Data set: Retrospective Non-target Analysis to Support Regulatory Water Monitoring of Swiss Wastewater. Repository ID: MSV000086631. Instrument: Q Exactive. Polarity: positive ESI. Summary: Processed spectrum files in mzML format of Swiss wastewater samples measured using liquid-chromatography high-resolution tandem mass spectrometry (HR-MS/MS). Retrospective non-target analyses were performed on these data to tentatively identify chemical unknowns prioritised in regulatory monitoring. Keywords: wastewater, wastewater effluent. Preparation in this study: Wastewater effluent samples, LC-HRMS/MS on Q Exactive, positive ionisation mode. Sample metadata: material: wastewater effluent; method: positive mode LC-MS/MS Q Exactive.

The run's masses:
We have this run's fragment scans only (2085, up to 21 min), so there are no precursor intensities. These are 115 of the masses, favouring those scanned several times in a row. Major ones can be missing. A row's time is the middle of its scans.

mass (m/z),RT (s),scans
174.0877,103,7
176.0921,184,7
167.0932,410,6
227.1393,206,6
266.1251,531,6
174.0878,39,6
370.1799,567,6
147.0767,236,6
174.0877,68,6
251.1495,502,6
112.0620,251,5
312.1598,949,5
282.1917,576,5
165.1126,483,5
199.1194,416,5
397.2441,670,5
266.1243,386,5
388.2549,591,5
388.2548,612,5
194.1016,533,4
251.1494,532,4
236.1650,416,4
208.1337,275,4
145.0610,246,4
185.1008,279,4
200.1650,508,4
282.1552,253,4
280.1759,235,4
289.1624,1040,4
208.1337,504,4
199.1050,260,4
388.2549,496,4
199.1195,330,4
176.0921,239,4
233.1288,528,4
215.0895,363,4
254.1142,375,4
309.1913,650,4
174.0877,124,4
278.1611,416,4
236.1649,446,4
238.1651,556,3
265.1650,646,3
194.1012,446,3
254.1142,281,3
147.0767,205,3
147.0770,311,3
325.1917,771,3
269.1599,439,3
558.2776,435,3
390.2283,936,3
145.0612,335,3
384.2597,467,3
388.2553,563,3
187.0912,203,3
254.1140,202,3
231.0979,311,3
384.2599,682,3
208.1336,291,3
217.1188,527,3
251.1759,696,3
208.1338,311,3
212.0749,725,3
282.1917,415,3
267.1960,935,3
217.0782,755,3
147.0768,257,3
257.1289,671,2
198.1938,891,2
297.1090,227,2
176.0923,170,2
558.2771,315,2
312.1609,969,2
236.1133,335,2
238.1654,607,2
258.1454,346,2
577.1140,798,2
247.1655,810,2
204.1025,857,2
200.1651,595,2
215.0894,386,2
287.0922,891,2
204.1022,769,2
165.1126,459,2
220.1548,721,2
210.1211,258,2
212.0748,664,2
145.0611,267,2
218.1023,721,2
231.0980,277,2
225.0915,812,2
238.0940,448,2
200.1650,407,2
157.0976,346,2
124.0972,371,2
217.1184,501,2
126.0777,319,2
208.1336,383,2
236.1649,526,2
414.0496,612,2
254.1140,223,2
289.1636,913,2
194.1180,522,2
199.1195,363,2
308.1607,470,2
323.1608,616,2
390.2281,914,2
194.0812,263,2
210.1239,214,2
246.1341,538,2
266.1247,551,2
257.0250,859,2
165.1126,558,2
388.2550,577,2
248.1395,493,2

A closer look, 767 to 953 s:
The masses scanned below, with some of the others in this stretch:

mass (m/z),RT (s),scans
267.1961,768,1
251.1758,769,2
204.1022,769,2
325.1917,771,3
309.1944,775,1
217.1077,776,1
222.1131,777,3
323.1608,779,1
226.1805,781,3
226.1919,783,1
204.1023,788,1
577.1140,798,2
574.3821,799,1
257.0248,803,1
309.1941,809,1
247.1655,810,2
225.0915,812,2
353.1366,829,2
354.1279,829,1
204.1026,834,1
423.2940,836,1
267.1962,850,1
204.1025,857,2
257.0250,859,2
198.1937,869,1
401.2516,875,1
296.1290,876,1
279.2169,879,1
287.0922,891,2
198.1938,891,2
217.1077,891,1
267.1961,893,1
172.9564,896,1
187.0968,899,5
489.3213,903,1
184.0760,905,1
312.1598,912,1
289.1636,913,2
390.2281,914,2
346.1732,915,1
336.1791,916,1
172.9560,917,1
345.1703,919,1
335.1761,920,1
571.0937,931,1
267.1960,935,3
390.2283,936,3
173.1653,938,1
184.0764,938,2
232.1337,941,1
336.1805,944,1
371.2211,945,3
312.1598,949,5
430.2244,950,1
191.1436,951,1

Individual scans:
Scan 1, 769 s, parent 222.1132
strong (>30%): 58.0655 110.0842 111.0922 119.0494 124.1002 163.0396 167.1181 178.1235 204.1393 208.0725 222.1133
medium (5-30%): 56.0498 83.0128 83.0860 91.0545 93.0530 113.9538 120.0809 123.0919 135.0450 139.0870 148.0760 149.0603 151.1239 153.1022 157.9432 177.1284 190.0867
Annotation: Likely formula C12H15NO3 ([M+H]+, ion C12H16NO3+). This scan alone may not settle the call. Confidence 0.75.
Fragment ions:
  56.0498 C3H6N+
  58.0655 C3H8N+
  83.0128 C4H3O2+
  83.0860 C6H11+
  91.0545 C7H7+
  119.0494 C8H7O+
  120.0809 C8H10N+
  135.0450 C8H7O2+ loss of C4H9NO
  148.0760 C9H10NO+ loss of C3H6O2
  149.0603 C9H9O2+ loss of C3H7NO
  163.0396 C9H7O3+ loss of C3H9N
  178.1235 C11H16NO+ loss of CO2
  190.0867 C11H12NO2+ loss of CH4O
  222.1133 C12H16NO3+ (precursor)

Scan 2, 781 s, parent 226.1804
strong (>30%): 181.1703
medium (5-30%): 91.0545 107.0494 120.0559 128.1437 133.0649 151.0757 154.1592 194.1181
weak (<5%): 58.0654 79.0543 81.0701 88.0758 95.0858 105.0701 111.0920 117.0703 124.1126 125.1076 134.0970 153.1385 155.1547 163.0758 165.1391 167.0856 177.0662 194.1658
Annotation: Ion formula C13H24NO2+; adduct and structure open. This scan alone may not settle the call.

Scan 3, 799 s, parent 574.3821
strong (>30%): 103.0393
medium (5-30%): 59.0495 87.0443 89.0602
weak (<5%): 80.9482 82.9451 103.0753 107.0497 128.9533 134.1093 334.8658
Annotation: Likely formula C26H52O12 ([M+NH4]+, ion C26H56NO12+). Confidence 0.95. Likely class: Carboxylic acids and derivatives.
Fragment ions:
  59.0495 C3H7O+
  87.0443 C4H7O2+
  89.0602 C4H9O2+
  103.0393 C4H7O3+
  103.0753 C5H11O2+
  107.0497 C7H7O+

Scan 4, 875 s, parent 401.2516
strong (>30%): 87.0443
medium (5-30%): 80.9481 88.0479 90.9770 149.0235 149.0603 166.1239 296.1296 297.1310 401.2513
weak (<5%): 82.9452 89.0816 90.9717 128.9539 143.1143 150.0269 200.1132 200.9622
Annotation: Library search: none. No confident formula. Fragments with one fitting formula: 149.0235 C8H5O3+, 87.0443 C4H7O2+.

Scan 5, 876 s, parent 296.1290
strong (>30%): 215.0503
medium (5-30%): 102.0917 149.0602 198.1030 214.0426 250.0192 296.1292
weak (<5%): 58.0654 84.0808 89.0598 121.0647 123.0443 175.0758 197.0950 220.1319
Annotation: C18H18NO3+ fits the precursor's mass; [M+H]+ of C18H17NO3. Structure not assigned.
Fragment ions:
  58.0654 C3H8N+
  149.0602 C9H9O2+
  296.1292 C18H18NO3+ (precursor)

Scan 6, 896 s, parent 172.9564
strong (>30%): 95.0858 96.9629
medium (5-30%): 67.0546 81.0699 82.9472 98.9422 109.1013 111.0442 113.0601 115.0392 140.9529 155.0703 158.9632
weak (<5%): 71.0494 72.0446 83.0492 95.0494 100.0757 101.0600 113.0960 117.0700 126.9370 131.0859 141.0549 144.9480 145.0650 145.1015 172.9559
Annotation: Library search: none. No confident formula.

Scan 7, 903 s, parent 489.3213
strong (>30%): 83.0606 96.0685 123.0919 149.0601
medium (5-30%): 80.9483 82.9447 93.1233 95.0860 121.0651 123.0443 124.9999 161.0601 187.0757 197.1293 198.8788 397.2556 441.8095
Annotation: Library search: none. No confident formula. Fragments with one fitting formula: 123.0919 C7H11N2+, 123.0443 C7H7O2+, 121.0651 C8H9O+, 95.0860 C7H11+, 83.0606 C4H7N2+.

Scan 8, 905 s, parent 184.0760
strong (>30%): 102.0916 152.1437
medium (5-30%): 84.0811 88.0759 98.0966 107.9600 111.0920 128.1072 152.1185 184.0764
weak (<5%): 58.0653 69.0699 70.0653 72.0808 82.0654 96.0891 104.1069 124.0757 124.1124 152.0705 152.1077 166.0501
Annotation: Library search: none. No confident formula. Fragments with one fitting formula: 111.0920 C6H11N2+, 88.0759 C4H10NO+.

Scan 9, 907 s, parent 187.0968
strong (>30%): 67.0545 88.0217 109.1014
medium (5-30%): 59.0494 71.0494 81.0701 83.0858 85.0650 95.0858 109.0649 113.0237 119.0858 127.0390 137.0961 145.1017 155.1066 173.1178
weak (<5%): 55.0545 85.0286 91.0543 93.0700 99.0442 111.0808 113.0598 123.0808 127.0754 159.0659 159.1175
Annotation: Likely formula C9H14O4 ([M+H]+, ion C9H15O4+). Confidence 0.88.
Fragment ions:
  55.0545 C4H7+
  59.0494 C3H7O+
  67.0545 C5H7+
  71.0494 C4H7O+
  81.0701 C6H9+
  83.0858 C6H11+
  85.0650 C5H9O+
  91.0543 C7H7+
  93.0700 C7H9+ loss of C2H6O4
  95.0858 C7H11+ loss of C2H4O4
  99.0442 C5H7O2+ loss of C4H8O2
  109.0649 C7H9O+ loss of C2H6O3
  109.1014 C8H13+ loss of CH2O4
  113.0237 C5H5O3+ loss of C4H10O
  123.0808 C8H11O+ loss of CH2O2 + H2O
  127.0390 C6H7O3+ loss of C3H8O
  127.0754 C7H11O2+ loss of C2H4O2

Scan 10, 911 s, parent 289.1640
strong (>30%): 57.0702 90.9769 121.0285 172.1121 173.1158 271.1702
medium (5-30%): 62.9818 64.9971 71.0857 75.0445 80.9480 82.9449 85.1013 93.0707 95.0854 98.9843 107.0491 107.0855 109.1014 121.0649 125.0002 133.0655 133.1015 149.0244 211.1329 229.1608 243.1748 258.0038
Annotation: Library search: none. No confident formula. Fragments with one fitting formula: 172.1121 C12H14N+, 133.1015 C10H13+, 121.0649 C8H9O+, 109.1014 C8H13+, 107.0855 C8H11+, 107.0491 C7H7O+, 95.0854 C7H11+, 85.1013 C6H13+, 75.0445 C3H7O2+, 71.0857 C5H11+, 57.0702 C4H9+.

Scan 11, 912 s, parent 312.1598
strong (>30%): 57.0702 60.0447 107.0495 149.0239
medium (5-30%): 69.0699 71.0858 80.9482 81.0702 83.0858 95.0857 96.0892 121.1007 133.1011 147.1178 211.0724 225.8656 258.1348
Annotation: Ion formula probably C19H22NO3+. This scan alone may not settle the call. Confidence 0.83.
Fragment ions:
  57.0702 C4H9+
  60.0447 C2H6NO+
  69.0699 C5H9+
  71.0858 C5H11+
  81.0702 C6H9+
  83.0858 C6H11+
  95.0857 C7H11+
  107.0495 C7H7O+
  121.1007 C9H13+
  133.1011 C10H13+
  147.1178 C11H15+
  149.0239 C8H5O3+

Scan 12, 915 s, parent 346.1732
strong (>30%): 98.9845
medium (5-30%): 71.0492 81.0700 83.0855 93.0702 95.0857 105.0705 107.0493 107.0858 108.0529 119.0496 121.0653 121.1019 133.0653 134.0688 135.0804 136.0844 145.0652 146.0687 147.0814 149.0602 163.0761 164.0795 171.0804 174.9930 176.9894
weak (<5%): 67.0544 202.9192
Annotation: Ion formula probably C20H25O5+. What was isolated is the M+1 isotope of that ion.

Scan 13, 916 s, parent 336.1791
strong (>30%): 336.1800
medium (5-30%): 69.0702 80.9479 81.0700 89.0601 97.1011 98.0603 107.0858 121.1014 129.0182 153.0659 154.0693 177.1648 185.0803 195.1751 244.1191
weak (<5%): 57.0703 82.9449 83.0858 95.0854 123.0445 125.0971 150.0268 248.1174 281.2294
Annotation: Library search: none. No confident formula. Fragments with one fitting formula: 123.0445 C7H7O2+, 121.1014 C9H13+, 107.0858 C8H11+, 98.0603 C5H8NO+, 97.1011 C7H13+, 95.0854 C7H11+, 89.0601 C4H9O2+, 83.0858 C6H11+, 81.0700 C6H9+, 69.0702 C5H9+, 57.0703 C4H9+. Possible markers: 89.0601 (polyethylene glycol unit).

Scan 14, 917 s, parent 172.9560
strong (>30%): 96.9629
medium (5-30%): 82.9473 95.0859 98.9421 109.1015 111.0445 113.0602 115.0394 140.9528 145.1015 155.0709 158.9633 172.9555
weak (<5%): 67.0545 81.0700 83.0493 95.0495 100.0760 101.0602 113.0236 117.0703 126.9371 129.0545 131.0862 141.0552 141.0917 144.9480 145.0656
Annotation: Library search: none. No confident formula.

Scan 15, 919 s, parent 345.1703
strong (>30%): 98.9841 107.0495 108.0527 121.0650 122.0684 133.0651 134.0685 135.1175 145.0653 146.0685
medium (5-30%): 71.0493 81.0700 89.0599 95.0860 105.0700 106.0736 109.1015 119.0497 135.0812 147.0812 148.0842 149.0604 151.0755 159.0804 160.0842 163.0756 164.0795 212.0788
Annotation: Likely formula C20H24O5 ([M+H]+, ion C20H25O5+). Confidence 0.97.
Fragment ions:
  71.0493 C4H7O+
  81.0700 C6H9+
  95.0860 C7H11+
  105.0700 C8H9+
  107.0495 C7H7O+
  109.1015 C8H13+
  119.0497 C8H7O+
  121.0650 C8H9O+
  133.0651 C9H9O+
  135.0812 C9H11O+
  135.1175 C10H15+
  145.0653 C10H9O+
  147.0812 C10H11O+
  149.0604 C9H9O2+
  151.0755 C9H11O2+
  159.0804 C11H11O+
  163.0756 C10H11O2+

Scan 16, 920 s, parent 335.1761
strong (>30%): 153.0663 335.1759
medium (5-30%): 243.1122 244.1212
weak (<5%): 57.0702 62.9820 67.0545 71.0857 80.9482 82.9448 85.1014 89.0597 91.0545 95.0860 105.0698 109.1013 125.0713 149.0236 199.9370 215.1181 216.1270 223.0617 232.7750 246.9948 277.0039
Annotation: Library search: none. Candidate ion formulas, none certain: C21H23N2O2+ 0.59. Top candidate: [M+H]+ of C21H22N2O2. Assuming C21H23N2O2+: assigned product ions: 215.1181 C13H15N2O+, 153.0663 C7H9N2O2+, 125.0713 C6H9N2O+, 95.0860 C7H11+, 91.0545 C7H7+, 57.0702 C4H9+.

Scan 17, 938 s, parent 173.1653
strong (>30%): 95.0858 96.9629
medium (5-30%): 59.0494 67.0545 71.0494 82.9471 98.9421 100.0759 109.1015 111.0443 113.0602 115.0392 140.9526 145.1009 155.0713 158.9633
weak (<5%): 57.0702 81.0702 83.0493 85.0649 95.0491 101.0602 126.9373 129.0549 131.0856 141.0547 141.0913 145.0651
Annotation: Likely formula C9H20N2O ([M+H]+, ion C9H21N2O+).

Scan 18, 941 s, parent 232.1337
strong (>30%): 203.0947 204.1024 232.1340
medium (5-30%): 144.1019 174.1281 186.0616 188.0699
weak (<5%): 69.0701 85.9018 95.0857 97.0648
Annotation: Likely formula C14H17NO2 ([M+H]+, ion C14H18NO2+). Confidence 0.97.
Fragment ions:
  69.0701 C5H9+
  95.0857 C7H11+
  97.0648 C6H9O+
  144.1019 C7H14NO2+ loss of C7H4
  174.1281 C12H16N+ loss of C2H2O2
  203.0947 C12H13NO2+•
  204.1024 C12H14NO2+ loss of C2H4
  232.1340 C14H18NO2+ (precursor)
Possible structures (probability):
  7-Diethylamino-4-methylcoumarin, CCN(CC)c1ccc2c(C)cc(=O)oc2c1 as [M+H]+ 0.30
  CCCN1CCOC2c3cc(O)ccc3OCC21 as [M+H-H2O]+ 0.05
  something else 0.65

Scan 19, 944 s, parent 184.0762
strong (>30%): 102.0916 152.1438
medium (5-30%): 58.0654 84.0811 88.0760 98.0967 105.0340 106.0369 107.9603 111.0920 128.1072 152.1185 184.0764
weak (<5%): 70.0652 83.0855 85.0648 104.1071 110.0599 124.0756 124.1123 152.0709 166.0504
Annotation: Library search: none. No confident formula. Fragments with one fitting formula: 111.0920 C6H11N2+, 88.0760 C4H10NO+, 58.0654 C3H8N+.

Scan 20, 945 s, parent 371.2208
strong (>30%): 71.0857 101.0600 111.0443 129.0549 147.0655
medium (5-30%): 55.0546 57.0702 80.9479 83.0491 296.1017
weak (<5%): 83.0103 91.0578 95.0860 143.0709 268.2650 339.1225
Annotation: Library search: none. Candidate ion formulas, none certain: C16H36O7P+ 0.29. Fragments with one fitting formula: 147.0655 C6H11O4+, 129.0549 C6H9O3+, 111.0443 C6H7O2+, 101.0600 C5H9O2+, 83.0491 C5H7O+, 71.0857 C5H11+, 57.0702 C4H9+, 55.0546 C4H7+.

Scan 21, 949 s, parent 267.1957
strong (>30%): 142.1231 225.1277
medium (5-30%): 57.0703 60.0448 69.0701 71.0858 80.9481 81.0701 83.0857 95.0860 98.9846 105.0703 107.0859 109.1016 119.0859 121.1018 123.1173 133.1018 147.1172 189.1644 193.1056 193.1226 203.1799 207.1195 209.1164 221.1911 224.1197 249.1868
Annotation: Ion formula C16H27O3+; adduct and structure open. This scan alone may not settle the call.

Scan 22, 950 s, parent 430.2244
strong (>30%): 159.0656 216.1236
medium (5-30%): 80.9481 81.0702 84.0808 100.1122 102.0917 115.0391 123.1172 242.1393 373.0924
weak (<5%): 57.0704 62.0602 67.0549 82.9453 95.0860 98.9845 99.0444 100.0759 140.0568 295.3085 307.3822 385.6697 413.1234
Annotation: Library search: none. Candidate ion formulas, none certain: C24H32NO6+ 0.37. Fragments with one fitting formula: 159.0656 C7H11O4+, 123.1172 C9H15+, 115.0391 C5H7O3+, 102.0917 C5H12NO+, 100.1122 C6H14N+, 84.0808 C5H10N+, 81.0702 C6H9+.

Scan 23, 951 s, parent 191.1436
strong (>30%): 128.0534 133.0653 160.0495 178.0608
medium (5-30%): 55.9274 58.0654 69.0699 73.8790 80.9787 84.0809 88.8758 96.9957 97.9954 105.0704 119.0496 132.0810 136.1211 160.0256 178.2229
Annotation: Ion formula probably C13H19O+. This spectrum alone may not be enough to confirm it. Some main peaks are unassigned, so the spectrum may be mixed.

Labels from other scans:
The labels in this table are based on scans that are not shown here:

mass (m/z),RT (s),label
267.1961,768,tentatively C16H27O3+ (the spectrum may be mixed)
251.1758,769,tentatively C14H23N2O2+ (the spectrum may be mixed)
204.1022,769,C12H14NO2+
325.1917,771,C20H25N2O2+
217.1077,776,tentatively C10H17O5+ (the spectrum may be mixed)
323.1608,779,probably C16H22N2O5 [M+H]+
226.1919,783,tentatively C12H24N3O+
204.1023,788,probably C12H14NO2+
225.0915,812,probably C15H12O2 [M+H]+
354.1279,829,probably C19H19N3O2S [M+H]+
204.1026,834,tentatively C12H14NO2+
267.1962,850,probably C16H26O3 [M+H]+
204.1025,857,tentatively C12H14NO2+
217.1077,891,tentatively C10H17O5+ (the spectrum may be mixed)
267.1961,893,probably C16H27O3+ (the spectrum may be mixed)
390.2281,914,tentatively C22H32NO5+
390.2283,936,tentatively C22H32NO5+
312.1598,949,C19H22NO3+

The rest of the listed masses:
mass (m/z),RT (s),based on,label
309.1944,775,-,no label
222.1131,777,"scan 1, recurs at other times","probably C12H15NO3 [M+H]+ (perhaps background, or a peak's tail)"
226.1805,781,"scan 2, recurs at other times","probably C13H24NO2+ (perhaps background, or a peak's tail)"
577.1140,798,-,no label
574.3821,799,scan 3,probably C26H52O12 [M+NH4]+
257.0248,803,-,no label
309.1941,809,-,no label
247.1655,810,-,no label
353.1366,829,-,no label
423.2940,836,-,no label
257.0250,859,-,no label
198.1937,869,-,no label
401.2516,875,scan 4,no label
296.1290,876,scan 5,probably C18H17NO3 [M+H]+
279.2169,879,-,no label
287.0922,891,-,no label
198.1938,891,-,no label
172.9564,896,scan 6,no label
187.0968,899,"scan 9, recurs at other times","probably C9H14O4 [M+H]+ (perhaps background, or a peak's tail)"
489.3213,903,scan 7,no label
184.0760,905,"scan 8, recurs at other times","no label (perhaps background, or a peak's tail)"
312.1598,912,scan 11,tentatively C19H22NO3+
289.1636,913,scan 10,no label
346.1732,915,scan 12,perhaps an isotope peak of C20H25O5+
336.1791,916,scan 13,no label
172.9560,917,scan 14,no label
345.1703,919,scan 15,probably C20H24O5 [M+H]+
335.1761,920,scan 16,no label
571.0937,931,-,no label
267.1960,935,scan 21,probably C16H27O3+
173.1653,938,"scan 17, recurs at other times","probably C9H20N2O [M+H]+ (perhaps background, or a peak's tail)"
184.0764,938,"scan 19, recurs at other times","no label (perhaps background, or a peak's tail)"
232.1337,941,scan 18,probably C14H17NO2 [M+H]+
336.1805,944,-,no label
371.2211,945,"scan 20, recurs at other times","no label (perhaps background, or a peak's tail)"
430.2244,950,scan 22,no label
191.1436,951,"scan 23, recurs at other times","tentatively C13H19O+ (the spectrum may be mixed) (perhaps background, or a peak's tail)"